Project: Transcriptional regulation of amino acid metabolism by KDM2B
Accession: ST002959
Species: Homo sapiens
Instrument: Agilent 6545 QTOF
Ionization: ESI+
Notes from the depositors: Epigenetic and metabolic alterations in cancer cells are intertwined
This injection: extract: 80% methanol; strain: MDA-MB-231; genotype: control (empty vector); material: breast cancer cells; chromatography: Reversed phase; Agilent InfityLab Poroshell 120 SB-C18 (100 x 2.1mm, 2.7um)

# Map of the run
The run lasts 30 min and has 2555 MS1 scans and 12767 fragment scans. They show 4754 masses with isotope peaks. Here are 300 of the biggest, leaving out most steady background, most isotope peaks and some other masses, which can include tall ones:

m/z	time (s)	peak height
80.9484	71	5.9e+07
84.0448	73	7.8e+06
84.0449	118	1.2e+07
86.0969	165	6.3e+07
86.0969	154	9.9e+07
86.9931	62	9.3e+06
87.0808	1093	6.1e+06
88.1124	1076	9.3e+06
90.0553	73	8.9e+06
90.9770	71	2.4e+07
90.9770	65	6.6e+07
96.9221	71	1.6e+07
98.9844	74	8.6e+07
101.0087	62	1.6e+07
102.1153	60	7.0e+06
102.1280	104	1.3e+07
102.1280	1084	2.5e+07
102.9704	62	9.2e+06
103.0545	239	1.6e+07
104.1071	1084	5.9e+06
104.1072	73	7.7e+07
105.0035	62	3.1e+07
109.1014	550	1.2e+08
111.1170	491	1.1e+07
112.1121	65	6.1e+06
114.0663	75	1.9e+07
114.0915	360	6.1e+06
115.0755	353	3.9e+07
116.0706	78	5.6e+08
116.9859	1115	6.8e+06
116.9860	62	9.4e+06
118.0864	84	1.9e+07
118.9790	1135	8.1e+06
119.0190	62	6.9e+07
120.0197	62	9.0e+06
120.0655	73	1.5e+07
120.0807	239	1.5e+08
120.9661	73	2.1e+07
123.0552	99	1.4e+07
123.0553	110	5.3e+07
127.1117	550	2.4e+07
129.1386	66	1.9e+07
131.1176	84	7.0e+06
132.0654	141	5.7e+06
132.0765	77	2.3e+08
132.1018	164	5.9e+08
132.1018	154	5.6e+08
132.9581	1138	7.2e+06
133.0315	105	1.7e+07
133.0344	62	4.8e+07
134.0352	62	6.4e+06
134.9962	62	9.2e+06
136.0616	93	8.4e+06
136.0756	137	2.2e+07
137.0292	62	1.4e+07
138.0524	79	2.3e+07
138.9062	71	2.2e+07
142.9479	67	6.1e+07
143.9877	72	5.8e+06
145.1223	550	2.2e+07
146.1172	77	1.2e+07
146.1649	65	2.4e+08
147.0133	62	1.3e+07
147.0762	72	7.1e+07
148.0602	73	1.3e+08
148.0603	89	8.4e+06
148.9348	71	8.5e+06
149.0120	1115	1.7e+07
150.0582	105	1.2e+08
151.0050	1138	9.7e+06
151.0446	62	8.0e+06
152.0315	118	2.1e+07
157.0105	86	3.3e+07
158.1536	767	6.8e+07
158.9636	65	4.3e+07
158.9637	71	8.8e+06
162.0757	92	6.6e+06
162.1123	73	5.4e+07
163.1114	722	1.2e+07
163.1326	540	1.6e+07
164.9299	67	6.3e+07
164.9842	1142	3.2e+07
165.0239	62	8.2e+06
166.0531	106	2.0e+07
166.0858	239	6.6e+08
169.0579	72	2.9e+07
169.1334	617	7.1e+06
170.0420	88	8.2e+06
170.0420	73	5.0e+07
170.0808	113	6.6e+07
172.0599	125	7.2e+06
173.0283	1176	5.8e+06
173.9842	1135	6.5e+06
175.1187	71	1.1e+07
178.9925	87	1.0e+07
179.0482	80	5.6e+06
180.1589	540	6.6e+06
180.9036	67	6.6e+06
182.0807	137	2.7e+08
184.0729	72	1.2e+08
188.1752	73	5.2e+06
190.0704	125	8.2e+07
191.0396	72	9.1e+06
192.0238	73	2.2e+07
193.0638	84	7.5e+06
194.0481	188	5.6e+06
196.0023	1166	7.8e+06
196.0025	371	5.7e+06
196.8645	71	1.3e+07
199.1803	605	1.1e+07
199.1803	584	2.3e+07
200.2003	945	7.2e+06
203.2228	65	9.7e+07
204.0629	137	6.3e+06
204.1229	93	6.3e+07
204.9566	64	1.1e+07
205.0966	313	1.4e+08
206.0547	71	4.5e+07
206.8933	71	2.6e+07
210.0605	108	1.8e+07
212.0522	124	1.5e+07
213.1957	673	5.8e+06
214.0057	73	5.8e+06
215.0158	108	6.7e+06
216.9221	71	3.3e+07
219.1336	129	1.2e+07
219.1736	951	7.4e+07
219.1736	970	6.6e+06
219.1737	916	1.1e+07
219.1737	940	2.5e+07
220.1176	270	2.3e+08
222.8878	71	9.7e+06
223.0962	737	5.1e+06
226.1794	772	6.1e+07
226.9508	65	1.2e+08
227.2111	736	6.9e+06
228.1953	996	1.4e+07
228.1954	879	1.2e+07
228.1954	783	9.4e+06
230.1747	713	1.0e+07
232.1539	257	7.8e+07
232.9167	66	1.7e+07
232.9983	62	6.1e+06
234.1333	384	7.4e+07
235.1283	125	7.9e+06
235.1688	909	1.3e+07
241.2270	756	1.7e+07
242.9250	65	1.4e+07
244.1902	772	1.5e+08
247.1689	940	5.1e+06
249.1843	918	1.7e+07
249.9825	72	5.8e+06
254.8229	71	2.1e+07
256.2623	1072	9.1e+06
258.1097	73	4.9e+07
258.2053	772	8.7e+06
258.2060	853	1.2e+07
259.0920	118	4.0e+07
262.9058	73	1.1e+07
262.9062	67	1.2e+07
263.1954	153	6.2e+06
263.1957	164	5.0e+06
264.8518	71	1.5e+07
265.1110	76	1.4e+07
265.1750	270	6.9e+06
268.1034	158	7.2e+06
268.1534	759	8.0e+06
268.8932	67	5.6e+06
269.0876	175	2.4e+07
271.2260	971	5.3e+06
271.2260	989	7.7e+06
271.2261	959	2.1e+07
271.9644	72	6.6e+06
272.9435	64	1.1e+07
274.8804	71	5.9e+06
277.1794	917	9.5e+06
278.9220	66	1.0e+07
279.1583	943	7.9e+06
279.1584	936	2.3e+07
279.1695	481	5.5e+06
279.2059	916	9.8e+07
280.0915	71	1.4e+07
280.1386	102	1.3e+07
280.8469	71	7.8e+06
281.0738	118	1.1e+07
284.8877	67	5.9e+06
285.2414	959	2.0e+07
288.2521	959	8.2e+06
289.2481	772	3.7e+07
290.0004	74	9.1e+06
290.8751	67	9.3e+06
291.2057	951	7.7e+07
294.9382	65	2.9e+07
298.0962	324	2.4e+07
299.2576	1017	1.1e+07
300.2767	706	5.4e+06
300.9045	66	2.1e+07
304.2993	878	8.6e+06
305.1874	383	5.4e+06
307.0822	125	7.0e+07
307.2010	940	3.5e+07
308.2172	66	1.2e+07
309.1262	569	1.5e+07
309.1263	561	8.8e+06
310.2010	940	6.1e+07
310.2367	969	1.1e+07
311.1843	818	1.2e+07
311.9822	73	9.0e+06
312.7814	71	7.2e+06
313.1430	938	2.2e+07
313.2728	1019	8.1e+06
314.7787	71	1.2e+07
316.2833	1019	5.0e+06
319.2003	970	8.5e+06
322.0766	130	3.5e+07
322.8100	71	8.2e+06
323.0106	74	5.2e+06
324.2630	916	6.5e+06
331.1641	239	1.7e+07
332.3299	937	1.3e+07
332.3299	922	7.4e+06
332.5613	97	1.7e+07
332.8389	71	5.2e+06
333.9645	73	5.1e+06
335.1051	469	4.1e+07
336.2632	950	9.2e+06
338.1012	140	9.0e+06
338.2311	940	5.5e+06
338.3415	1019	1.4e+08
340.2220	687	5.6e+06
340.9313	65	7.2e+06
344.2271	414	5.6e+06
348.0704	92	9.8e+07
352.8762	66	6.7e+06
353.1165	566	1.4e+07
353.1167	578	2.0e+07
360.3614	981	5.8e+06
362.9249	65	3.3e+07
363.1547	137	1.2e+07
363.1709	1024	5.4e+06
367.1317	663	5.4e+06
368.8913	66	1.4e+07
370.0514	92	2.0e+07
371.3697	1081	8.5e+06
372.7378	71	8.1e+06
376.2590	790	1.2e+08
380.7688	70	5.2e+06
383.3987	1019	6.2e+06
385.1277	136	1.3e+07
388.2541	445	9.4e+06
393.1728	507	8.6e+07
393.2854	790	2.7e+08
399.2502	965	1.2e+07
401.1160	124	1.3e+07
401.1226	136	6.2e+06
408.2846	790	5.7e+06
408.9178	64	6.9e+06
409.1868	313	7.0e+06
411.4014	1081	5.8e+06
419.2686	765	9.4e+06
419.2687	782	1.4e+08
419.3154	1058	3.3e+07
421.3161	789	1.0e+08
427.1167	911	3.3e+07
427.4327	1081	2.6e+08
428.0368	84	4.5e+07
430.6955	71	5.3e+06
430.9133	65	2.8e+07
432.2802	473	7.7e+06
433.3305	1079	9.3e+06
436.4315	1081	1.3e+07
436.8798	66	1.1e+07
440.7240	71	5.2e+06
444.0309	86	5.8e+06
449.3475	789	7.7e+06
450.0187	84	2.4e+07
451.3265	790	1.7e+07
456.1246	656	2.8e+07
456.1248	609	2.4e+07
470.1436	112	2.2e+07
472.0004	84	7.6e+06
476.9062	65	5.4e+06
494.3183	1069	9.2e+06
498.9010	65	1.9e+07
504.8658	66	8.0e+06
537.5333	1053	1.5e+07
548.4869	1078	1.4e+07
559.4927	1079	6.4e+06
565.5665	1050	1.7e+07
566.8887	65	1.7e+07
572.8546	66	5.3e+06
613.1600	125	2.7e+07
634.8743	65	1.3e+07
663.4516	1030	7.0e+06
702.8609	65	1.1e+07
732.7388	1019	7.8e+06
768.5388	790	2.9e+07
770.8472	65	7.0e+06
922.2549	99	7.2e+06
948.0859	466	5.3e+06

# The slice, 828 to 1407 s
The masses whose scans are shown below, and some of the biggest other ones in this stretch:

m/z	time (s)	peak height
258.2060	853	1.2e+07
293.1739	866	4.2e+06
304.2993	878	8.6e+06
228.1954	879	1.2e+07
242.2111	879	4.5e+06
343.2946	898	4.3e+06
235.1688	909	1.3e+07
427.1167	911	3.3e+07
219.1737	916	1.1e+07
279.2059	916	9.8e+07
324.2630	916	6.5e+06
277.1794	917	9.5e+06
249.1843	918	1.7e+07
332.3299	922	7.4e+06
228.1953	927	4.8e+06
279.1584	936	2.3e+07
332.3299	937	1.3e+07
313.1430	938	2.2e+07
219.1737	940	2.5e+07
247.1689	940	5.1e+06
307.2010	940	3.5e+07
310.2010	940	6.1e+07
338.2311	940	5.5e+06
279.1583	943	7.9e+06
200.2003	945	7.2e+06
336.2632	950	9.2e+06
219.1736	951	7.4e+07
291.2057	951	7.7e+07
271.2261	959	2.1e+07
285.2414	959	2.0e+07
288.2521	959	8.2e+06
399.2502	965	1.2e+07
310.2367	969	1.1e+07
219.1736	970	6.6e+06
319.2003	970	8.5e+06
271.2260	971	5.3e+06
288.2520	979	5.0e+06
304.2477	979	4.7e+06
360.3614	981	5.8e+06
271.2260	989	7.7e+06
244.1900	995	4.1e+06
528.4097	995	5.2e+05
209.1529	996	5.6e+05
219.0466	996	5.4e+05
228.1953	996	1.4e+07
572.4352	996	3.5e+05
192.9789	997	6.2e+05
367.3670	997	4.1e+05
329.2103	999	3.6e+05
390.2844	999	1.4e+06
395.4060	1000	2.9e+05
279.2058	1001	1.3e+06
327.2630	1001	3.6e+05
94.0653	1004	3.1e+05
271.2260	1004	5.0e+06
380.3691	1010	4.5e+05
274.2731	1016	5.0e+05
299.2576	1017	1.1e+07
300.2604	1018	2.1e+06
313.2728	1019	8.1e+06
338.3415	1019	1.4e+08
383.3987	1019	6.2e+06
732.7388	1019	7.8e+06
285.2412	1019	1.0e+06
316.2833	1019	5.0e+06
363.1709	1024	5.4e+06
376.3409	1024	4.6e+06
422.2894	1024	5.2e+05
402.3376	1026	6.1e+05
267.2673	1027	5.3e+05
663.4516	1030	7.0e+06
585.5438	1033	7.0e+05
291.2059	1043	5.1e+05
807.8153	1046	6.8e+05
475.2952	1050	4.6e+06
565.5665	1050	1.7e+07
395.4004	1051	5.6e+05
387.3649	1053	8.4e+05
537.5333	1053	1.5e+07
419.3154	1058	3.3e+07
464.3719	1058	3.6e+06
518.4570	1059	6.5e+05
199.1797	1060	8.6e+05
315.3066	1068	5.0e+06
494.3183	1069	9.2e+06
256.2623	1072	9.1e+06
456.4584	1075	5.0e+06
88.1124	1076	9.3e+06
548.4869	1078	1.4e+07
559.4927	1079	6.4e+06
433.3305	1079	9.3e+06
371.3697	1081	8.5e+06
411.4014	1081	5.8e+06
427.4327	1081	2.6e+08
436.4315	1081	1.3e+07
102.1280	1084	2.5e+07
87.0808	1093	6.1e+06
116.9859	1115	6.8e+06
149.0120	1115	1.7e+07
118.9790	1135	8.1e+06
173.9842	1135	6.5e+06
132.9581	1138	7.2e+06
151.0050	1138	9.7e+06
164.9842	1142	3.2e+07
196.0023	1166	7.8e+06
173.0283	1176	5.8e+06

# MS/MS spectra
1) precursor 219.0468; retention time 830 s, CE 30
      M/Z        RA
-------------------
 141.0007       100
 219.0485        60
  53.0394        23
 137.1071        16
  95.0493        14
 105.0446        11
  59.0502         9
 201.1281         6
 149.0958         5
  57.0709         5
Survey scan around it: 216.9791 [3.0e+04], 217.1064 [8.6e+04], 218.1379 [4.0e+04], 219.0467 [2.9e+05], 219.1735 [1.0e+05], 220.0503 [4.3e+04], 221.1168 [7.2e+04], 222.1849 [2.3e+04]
Diphenylsulfone, O=S(=O)(c1ccccc1)c1ccccc1; C12H10O2S, [M+H]+. No standard was run. Estimated probability 0.91.
Candidates for C12H10O2S [M+H]+, with the chance of each:
- Diphenylsulfone, O=S(=O)(c1ccccc1)c1ccccc1 (91%)
- something else (9%)

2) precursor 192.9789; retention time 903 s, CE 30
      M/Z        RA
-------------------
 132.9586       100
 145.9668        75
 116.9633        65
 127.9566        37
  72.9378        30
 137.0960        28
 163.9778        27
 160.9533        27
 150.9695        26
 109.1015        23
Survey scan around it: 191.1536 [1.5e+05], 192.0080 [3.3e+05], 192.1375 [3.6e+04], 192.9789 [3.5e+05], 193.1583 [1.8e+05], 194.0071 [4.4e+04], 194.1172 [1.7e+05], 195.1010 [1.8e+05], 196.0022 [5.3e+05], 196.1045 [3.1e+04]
Likely inorganic or metal-containing ion. Estimated probability 0.80.

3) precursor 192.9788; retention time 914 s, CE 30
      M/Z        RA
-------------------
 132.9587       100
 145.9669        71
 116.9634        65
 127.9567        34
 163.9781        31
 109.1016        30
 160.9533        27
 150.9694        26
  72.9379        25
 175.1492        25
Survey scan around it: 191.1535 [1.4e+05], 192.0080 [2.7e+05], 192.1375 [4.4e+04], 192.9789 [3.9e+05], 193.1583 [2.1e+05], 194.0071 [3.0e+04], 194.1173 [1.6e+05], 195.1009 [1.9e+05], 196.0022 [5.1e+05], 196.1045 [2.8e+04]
Likely inorganic or metal-containing ion. Estimated probability 0.80.

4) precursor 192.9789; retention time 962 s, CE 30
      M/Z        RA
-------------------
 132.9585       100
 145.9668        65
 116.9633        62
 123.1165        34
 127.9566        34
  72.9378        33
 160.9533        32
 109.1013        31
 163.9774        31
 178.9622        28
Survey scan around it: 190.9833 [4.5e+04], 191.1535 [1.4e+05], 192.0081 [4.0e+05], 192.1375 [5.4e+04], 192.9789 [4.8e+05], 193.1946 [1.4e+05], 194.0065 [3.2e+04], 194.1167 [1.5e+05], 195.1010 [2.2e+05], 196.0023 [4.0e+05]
Likely inorganic or metal-containing ion. Estimated probability 0.80.

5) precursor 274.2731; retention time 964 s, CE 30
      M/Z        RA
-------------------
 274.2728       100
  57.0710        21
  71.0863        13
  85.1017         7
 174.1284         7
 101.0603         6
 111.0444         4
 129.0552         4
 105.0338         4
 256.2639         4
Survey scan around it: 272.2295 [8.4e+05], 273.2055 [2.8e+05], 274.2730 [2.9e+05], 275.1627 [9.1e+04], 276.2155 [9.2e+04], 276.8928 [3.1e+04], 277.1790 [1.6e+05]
Precursor loses H2O to 256.2639. Low-mass fragments fit 85.1017 C6H13+. No confident formula. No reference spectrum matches.

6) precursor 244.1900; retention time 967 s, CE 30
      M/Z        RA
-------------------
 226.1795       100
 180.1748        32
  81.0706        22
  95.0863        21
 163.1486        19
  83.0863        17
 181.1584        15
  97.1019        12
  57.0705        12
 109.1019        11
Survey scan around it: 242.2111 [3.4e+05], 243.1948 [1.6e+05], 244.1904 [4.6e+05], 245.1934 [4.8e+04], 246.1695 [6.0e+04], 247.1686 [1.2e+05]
Precursor loses CH2O2 + H2O to 180.1748. C13H26NO3+; most likely C13H25NO3 as [M+H]+. No structure assigned. Estimated probability 0.95.
Candidates for C13H25NO3 [M+H]+, with the chance of each:
- 13-amino-13-oxotridecanoic acid, NC(=O)CCCCCCCCCCCC(=O)O (in silico) (21%)
- something else (79%)

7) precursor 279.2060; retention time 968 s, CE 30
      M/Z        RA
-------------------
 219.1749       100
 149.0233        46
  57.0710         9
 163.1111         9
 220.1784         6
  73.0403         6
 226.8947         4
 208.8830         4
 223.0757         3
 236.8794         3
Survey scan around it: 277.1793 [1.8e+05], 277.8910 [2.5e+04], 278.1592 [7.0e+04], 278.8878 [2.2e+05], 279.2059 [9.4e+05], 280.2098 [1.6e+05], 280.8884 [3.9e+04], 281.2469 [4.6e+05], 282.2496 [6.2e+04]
C16H27N2O2+; most likely C16H26N2O2 as [M+H]+. No structure assigned. Estimated probability 0.97. Likely class: Benzene and substituted derivatives.
Candidates for C16H26N2O2 [M+H]+, with the chance of each:
- (3,5-ditert-butyl-4-hydroxyphenyl)methylurea, CC(C)(C)c1cc(CNC(N)=O)cc(C(C)(C)C)c1O (26%)
- CN(Cc1cc(C(C)(C)C)c(O)c(C(C)(C)C)c1)N=O (in silico) (12%)
- something else (62%)

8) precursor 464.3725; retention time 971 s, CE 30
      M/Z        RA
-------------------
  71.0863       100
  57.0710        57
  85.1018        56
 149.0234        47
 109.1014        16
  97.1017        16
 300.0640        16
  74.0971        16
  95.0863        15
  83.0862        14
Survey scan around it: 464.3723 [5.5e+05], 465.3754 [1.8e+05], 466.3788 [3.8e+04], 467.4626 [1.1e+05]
Composition C28H50NO4+; not identified further. Estimated probability 1.00.

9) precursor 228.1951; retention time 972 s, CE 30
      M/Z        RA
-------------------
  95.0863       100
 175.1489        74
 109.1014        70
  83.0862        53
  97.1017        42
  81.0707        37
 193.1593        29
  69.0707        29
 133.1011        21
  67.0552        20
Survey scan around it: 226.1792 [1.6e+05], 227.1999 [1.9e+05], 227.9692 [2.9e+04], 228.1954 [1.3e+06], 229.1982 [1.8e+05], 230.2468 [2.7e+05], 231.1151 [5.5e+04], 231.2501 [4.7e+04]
Composition C13H26NO2+; not identified further. Estimated probability 1.00. Likely class: Fatty Acyls.

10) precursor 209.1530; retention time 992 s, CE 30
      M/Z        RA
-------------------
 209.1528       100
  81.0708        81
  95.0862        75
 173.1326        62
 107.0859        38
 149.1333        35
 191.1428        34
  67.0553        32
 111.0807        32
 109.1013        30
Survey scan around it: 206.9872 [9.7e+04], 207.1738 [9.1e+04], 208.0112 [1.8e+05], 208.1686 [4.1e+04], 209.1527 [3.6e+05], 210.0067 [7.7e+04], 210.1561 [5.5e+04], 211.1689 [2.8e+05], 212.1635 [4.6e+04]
Precursor loses H2O to 191.1428, 2 H2O to 173.1326, C2H4O2 to 149.1333. Low-mass fragments fit 149.1333 C11H17+, 111.0807 C7H11O+, 109.1013 C8H13+, 107.0859 C8H11+, 95.0862 C7H11+. No confident formula. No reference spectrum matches.

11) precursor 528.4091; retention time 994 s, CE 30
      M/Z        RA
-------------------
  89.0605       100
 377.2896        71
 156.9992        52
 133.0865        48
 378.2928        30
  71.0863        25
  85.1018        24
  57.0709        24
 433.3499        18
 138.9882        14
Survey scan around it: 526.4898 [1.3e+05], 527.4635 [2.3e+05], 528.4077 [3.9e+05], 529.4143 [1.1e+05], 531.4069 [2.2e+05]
[M+NH4]+ of C26H54O9; a weak lead is CCCCCCCCCCOCCOCCOCCOCCOCCOCCOCCOCCO or something close to it. Estimated probability 0.50.
Candidates for C26H54O9 [M+NH4]+, with the chance of each:
- CCCCCCCCCCOCCOCCOCCOCCOCCOCCOCCOCCO (41%)
- something else (59%)

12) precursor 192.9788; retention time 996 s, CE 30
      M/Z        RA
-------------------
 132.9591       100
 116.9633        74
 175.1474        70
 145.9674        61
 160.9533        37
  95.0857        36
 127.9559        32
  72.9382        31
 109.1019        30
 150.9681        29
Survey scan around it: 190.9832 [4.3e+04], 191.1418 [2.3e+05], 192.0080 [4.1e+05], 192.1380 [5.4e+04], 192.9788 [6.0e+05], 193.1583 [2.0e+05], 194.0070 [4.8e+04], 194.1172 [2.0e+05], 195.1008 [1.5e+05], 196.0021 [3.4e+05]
Likely inorganic or metal-containing ion. Estimated probability 0.80.

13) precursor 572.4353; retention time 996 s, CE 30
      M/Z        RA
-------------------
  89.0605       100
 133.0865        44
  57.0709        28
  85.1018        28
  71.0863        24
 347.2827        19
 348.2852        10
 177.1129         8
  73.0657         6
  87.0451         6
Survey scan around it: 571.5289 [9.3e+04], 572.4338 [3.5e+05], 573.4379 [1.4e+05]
[M+NH4]+ of C28H58O10; a weak lead is CCCCCCCCCCOCCOCCOCCOCCOCCOCCOCCOCCOCCO or something close to it. Estimated probability 0.52.

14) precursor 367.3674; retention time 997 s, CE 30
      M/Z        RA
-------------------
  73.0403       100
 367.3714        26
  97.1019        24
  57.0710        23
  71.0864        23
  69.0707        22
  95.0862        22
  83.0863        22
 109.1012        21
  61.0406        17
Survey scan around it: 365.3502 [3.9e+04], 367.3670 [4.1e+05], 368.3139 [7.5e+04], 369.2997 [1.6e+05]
Best ion formula, uncertain: C23H47N2O+. Estimated probability 0.61.
Candidates for C23H46N2O [M+H]+, with the chance of each:
- [(Z)-docos-13-enyl]urea, CCCCCCCCC=CCCCCCCCCCCCCNC(N)=O (47%)
- something else (53%)

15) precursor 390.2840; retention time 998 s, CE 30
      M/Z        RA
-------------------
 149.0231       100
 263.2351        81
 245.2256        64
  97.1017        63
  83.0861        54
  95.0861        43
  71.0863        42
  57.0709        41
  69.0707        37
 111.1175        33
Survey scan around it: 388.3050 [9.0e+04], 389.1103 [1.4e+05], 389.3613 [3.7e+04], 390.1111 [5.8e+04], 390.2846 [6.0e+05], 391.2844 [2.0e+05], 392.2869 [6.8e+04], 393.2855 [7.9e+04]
Best ion formula, uncertain: C20H40NO6+. This spectrum alone may not be enough to confirm it. Estimated probability 0.74.

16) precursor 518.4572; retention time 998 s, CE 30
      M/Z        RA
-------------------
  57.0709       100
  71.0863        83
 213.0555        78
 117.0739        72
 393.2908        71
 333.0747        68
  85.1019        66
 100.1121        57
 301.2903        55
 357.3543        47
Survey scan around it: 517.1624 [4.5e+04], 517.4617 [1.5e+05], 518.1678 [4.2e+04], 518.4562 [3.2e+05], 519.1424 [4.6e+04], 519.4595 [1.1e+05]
Low-mass fragments fit 100.1121 C6H14N+, 85.1019 C6H13+, 71.0863 C5H11+. No confident formula. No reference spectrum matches.

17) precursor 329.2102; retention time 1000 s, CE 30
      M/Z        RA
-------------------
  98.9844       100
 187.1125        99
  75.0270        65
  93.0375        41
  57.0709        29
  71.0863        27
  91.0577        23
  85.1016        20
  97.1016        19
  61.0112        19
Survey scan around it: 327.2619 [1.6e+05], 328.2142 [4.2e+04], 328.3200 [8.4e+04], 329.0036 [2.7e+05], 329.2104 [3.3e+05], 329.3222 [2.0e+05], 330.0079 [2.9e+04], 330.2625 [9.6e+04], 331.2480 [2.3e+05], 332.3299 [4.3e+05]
C21H29O3+; most likely C21H28O3 as [M+H]+. No structure assigned. Much of the strong signal is not assigned to this ion. The spectrum may be mixed.

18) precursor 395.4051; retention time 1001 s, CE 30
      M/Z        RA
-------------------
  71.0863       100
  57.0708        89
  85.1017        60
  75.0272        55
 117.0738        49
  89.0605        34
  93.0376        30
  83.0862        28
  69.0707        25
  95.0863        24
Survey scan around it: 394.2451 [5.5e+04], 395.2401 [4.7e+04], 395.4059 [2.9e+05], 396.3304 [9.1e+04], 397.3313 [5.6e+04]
Low-mass fragments fit 95.0863 C7H11+, 89.0605 C4H9O2+, 85.1017 C6H13+, 83.0862 C6H11+, 71.0863 C5H11+. Commonly read as 89.0605 (polyethylene glycol unit), though other structures fit. No confident formula. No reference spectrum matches.

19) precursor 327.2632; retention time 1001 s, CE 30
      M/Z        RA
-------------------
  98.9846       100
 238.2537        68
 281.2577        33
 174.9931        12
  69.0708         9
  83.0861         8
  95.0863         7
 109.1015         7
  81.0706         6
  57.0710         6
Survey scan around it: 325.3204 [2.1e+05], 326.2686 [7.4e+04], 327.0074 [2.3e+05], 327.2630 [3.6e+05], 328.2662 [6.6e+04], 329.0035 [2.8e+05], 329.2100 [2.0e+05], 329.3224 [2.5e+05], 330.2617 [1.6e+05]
Best ion formula, uncertain: C18H35N2O3+. Another ion of the same compound would help confirm this.

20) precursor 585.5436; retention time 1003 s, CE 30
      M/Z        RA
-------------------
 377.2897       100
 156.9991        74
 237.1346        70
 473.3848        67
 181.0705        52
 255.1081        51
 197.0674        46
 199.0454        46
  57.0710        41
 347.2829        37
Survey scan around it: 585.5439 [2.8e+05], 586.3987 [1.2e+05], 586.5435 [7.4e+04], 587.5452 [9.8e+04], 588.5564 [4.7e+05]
No confident formula. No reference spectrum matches.

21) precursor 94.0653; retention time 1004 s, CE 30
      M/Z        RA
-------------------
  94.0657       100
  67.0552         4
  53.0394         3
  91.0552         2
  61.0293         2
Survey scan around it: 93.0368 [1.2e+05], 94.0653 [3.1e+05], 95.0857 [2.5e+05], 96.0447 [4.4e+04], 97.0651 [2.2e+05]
Precursor loses HCN to 67.0552. Best ion formula, uncertain: C6H8N+. A better scan would help confirm this. Estimated probability 0.87.

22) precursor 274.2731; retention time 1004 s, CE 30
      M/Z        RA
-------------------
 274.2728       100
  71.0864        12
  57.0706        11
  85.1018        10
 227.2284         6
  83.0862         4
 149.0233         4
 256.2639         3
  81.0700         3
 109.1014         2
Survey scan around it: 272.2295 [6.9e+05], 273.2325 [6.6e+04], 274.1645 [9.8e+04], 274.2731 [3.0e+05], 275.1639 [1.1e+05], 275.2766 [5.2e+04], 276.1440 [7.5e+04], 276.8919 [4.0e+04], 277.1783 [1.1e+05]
Precursor loses H2O to 256.2639. Low-mass fragments fit 85.1018 C6H13+, 57.0706 C4H9+. No confident formula. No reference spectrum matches.

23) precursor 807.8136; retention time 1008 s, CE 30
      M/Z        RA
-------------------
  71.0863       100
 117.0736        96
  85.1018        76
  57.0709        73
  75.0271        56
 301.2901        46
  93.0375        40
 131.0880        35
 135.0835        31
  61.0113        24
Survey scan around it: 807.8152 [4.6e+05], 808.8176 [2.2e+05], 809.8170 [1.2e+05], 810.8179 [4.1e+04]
Low-mass fragments fit 85.1018 C6H13+, 71.0863 C5H11+. No confident formula. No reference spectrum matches.

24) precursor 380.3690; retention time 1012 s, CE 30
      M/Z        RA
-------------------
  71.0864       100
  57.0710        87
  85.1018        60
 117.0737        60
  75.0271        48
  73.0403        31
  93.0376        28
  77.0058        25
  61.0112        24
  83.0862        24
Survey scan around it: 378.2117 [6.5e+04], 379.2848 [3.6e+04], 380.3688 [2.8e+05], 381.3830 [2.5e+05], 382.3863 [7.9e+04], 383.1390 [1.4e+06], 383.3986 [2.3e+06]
Low-mass fragments fit 85.1018 C6H13+, 83.0862 C6H11+, 73.0403 C2H5N2O+. No confident formula. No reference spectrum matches.

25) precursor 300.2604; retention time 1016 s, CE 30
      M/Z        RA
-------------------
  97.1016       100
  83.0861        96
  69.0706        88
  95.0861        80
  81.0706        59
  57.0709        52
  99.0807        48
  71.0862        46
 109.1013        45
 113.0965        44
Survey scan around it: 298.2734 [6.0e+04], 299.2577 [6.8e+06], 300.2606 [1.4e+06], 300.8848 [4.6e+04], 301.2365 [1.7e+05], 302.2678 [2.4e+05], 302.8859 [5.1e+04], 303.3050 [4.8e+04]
C18H35O3+; most likely C18H34O3 as [M+H]+. No structure assigned. Estimated probability 0.76. Likely class: Fatty Acyls. The selected precursor is its M+1 isotope peak.

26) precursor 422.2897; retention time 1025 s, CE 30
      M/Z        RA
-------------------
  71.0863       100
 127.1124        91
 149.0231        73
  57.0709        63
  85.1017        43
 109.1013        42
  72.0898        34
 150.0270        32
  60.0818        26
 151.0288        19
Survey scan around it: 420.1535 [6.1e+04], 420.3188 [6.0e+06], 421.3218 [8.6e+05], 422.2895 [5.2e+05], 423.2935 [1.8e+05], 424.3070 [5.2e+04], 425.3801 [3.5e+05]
Low-mass fragments fit 127.1124 C8H15O+, 109.1013 C8H13+, 85.1017 C6H13+, 71.0863 C5H11+. No confident formula. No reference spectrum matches.

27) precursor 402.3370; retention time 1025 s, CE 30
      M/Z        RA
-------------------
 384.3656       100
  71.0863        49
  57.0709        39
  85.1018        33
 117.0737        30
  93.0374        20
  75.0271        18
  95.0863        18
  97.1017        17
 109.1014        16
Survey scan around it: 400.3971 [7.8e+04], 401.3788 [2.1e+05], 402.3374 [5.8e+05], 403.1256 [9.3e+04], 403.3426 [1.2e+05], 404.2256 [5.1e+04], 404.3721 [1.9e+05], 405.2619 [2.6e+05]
Low-mass fragments fit 109.1014 C8H13+, 97.1017 C7H13+, 95.0863 C7H11+, 85.1018 C6H13+, 71.0863 C5H11+. No confident formula. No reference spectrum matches.

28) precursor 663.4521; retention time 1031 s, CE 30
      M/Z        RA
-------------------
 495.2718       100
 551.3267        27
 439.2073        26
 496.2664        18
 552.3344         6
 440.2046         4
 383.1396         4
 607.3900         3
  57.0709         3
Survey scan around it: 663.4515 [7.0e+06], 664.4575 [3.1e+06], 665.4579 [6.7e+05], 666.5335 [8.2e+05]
Best ion formula, uncertain: C42H64O4P+. Another ion of the same compound would help confirm this. Much of the strong signal is not assigned to this ion.

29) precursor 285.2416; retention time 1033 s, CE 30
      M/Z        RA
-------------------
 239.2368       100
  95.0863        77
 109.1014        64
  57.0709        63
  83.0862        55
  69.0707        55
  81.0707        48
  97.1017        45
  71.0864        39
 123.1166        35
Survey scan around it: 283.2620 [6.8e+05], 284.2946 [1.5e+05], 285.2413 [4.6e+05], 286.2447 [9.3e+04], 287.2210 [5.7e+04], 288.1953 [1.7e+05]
Precursor loses CH2O2 to 239.2368. Composition C17H33O3+; not identified further. Estimated probability 1.00.

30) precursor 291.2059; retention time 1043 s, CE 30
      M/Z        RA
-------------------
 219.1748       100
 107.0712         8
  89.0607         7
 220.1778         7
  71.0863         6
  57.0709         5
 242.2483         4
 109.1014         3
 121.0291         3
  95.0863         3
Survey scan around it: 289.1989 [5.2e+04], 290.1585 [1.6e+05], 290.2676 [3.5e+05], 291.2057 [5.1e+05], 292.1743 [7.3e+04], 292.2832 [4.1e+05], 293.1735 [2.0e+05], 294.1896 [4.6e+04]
Low-mass fragments fit 71.0863 C5H11+. No confident formula. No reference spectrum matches.

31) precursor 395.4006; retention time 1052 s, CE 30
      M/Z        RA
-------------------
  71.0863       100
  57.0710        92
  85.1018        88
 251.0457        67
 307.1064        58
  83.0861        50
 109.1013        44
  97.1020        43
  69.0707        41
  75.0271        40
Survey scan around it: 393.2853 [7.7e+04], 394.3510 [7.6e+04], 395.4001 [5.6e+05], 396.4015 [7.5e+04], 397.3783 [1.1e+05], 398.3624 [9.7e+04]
Low-mass fragments fit 109.1013 C8H13+, 97.1020 C7H13+, 85.1018 C6H13+, 83.0861 C6H11+, 71.0863 C5H11+. No confident formula. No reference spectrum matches.

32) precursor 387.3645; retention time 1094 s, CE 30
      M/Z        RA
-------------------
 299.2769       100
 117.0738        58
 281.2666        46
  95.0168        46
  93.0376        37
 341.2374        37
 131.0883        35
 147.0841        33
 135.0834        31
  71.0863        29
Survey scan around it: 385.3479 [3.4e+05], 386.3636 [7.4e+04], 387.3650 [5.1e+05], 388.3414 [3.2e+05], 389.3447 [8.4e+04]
Low-mass fragments fit 71.0863 C5H11+. No confident formula. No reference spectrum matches.

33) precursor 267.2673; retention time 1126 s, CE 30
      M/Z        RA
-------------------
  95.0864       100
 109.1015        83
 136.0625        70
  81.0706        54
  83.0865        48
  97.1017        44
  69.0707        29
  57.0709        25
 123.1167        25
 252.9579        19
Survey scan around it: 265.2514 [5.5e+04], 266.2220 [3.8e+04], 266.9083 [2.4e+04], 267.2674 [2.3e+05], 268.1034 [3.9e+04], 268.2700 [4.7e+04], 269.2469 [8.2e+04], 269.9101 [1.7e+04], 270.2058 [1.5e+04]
C18H35O+; most likely C18H34O as [M+H]+. No structure assigned. Estimated probability 0.71. Likely class: Fatty Acyls.

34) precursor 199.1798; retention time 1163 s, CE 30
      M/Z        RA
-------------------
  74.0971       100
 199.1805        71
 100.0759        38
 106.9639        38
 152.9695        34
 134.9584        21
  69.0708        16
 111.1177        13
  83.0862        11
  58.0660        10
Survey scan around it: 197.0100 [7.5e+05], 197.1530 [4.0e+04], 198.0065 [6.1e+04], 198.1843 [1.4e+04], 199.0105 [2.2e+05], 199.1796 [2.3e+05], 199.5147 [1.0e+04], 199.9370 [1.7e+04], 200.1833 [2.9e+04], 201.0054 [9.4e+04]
Best ion formula, uncertain: C11H23N2O+. A better scan would help confirm this. Estimated probability 0.80. The spectrum may be mixed.
Candidates for C11H22N2O [M+H]+, with the chance of each:
- 3-cyclohexyl-1,1-diethylurea, CCN(CC)C(=O)NC1CCCCC1 (14%)
- something else (86%)

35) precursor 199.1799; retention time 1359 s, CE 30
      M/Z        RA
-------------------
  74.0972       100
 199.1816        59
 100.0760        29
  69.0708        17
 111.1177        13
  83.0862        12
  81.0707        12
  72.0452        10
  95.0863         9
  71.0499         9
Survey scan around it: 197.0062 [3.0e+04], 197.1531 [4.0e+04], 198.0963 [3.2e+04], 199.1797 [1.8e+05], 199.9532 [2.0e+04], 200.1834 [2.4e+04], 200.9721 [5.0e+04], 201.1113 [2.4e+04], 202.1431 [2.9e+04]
C11H23N2O+; most likely C11H22N2O as [M+H]+. No structure assigned. Estimated probability 0.97. Likely class: Organic carbonic acids and derivatives.
Candidates for C11H22N2O [M+H]+, with the chance of each:
- 3-cyclohexyl-1,1-diethylurea, CCN(CC)C(=O)NC1CCCCC1 (27%)
- something else (73%)

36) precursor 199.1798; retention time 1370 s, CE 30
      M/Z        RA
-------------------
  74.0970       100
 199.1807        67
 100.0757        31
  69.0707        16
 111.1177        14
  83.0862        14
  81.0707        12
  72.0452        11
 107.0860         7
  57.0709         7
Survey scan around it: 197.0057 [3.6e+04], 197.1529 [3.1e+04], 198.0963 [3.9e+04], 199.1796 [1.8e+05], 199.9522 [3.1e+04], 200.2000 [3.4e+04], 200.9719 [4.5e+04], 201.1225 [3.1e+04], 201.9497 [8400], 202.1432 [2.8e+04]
C11H23N2O+; most likely C11H22N2O as [M+H]+. No structure assigned. Estimated probability 0.96. Likely class: Organic carbonic acids and derivatives.
Candidates for C11H22N2O [M+H]+, with the chance of each:
- 3-cyclohexyl-1,1-diethylurea, CCN(CC)C(=O)NC1CCCCC1 (26%)
- something else (74%)

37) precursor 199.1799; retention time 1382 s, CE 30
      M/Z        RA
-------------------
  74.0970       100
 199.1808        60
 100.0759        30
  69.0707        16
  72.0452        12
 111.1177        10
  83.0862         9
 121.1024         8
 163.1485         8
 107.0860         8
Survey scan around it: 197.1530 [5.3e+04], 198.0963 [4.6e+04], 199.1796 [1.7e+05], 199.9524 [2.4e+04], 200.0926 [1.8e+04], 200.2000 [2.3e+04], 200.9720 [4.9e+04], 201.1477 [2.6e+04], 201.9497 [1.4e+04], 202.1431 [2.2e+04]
C11H23N2O+; most likely C11H22N2O as [M+H]+. No structure assigned. Estimated probability 0.97. Likely class: Organic carbonic acids and derivatives.
Candidates for C11H22N2O [M+H]+, with the chance of each:
- 3-cyclohexyl-1,1-diethylurea, CCN(CC)C(=O)NC1CCCCC1 (27%)
- something else (73%)

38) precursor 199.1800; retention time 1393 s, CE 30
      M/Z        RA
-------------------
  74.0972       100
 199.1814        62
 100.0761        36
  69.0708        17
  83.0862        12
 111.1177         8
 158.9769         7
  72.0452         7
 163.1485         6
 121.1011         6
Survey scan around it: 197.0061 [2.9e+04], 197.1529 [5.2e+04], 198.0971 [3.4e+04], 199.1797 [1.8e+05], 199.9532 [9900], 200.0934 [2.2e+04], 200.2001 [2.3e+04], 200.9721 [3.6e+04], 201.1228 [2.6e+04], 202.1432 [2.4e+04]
C11H23N2O+; most likely C11H22N2O as [M+H]+. No structure assigned. Estimated probability 0.95. Likely class: Organic carbonic acids and derivatives.
Candidates for C11H22N2O [M+H]+, with the chance of each:
- 3-cyclohexyl-1,1-diethylurea, CCN(CC)C(=O)NC1CCCCC1 (26%)
- something else (74%)

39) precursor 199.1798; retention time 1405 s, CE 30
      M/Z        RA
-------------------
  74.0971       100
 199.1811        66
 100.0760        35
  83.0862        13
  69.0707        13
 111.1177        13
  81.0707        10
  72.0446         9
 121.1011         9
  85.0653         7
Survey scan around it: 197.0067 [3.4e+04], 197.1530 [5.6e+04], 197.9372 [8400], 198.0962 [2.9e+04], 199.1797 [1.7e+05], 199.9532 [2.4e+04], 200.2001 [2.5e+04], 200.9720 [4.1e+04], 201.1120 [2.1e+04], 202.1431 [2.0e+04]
C11H23N2O+; most likely C11H22N2O as [M+H]+. No structure assigned. Estimated probability 0.97. Likely class: Organic carbonic acids and derivatives.
Candidates for C11H22N2O [M+H]+, with the chance of each:
- 3-cyclohexyl-1,1-diethylurea, CCN(CC)C(=O)NC1CCCCC1 (27%)
- something else (73%)

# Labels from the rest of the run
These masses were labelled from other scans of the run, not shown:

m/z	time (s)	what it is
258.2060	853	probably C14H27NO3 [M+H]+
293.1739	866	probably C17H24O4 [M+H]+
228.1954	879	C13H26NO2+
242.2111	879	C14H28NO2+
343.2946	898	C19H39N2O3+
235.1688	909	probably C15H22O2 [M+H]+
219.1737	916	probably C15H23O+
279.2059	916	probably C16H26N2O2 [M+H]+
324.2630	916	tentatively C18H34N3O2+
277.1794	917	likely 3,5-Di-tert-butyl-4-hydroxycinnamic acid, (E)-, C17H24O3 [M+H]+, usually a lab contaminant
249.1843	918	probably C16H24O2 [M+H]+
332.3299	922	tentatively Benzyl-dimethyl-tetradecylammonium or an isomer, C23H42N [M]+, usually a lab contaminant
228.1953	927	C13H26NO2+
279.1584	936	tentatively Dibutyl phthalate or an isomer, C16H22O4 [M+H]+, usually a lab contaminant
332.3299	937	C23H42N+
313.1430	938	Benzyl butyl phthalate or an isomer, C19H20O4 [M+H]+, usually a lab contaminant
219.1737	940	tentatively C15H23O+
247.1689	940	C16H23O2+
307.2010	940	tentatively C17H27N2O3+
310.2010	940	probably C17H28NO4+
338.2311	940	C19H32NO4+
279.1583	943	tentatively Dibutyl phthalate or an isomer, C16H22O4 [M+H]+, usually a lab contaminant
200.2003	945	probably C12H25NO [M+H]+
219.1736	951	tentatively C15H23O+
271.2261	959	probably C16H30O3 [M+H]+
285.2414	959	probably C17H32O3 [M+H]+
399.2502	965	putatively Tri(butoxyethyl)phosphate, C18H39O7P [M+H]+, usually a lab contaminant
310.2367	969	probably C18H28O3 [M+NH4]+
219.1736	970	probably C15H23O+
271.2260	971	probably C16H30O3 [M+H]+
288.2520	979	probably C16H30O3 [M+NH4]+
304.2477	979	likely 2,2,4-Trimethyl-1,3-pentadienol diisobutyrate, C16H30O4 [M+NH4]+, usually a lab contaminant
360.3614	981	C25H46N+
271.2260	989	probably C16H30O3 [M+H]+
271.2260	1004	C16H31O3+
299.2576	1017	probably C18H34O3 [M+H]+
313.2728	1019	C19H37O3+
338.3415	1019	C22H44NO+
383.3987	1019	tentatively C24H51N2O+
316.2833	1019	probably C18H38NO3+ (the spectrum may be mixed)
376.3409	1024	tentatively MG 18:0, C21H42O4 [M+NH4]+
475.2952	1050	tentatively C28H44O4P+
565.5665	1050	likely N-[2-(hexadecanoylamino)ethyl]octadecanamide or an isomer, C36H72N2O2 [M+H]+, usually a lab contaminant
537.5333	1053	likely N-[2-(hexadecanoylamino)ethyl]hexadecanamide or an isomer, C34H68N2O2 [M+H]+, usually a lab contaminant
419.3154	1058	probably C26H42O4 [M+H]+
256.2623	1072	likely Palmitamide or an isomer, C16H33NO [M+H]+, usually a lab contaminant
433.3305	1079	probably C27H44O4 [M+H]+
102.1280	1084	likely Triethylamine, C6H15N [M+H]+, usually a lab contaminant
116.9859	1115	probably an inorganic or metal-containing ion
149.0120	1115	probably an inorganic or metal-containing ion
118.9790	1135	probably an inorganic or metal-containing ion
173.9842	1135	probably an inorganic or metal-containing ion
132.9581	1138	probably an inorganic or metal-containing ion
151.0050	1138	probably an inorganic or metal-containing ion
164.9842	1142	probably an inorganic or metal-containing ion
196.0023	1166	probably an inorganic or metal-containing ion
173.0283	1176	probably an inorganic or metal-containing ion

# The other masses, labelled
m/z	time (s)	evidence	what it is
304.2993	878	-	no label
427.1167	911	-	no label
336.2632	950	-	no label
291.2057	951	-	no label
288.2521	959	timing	probably [M+NH4]+ of the molecule that gives 271.2261 (C16H30O3)
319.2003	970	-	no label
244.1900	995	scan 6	probably C13H25NO3 [M+H]+
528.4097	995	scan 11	tentatively CCCCCCCCCCOCCOCCOCCOCCOCCOCCOCCOCCO or an isomer, C26H54O9 [M+NH4]+, usually a lab contaminant
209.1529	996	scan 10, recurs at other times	no label (perhaps background, or a peak's tail)
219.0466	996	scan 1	Diphenylsulfone, C12H10O2S [M+H]+, usually a lab contaminant
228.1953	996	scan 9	C13H26NO2+
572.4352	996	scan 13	tentatively CCCCCCCCCCOCCOCCOCCOCCOCCOCCOCCOCCOCCO or an isomer, C28H58O10 [M+NH4]+, usually a lab contaminant
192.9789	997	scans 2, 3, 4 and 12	probably an inorganic or metal-containing ion
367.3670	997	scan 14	tentatively C23H47N2O+
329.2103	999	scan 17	probably C21H28O3 [M+H]+ (the spectrum may be mixed)
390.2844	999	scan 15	tentatively C20H40NO6+
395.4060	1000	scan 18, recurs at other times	no label (perhaps background, or a peak's tail)
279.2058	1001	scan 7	probably C16H26N2O2 [M+H]+
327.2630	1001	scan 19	tentatively C18H35N2O3+
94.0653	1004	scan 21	tentatively C6H8N+
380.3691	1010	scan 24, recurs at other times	no label (perhaps background, or a peak's tail)
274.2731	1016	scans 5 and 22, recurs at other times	no label (perhaps background, or a peak's tail)
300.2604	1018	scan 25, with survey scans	probably an isotope peak of 299.2576
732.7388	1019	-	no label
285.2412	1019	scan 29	C17H33O3+
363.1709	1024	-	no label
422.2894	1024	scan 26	no label
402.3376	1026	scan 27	no label
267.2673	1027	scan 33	probably C18H34O [M+H]+
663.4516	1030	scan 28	tentatively C42H64O4P+ (the spectrum may be mixed)
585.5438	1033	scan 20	no label
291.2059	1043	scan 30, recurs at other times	no label (perhaps background, or a peak's tail)
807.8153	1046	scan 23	no label
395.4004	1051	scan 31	no label
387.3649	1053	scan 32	no label
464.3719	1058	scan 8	C28H50NO4+
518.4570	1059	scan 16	no label
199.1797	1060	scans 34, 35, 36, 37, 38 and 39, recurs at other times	probably C11H22N2O [M+H]+ (perhaps background, or a peak's tail)
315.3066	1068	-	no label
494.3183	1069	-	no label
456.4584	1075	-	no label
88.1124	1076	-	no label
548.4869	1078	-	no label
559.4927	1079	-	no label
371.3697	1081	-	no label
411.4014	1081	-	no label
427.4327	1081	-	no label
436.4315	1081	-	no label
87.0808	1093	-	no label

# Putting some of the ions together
- At 959 s, 2 masses probably come from one molecule, C16H30O3: 271.2261 [M+H]+ and 288.2521 [M+NH4]+.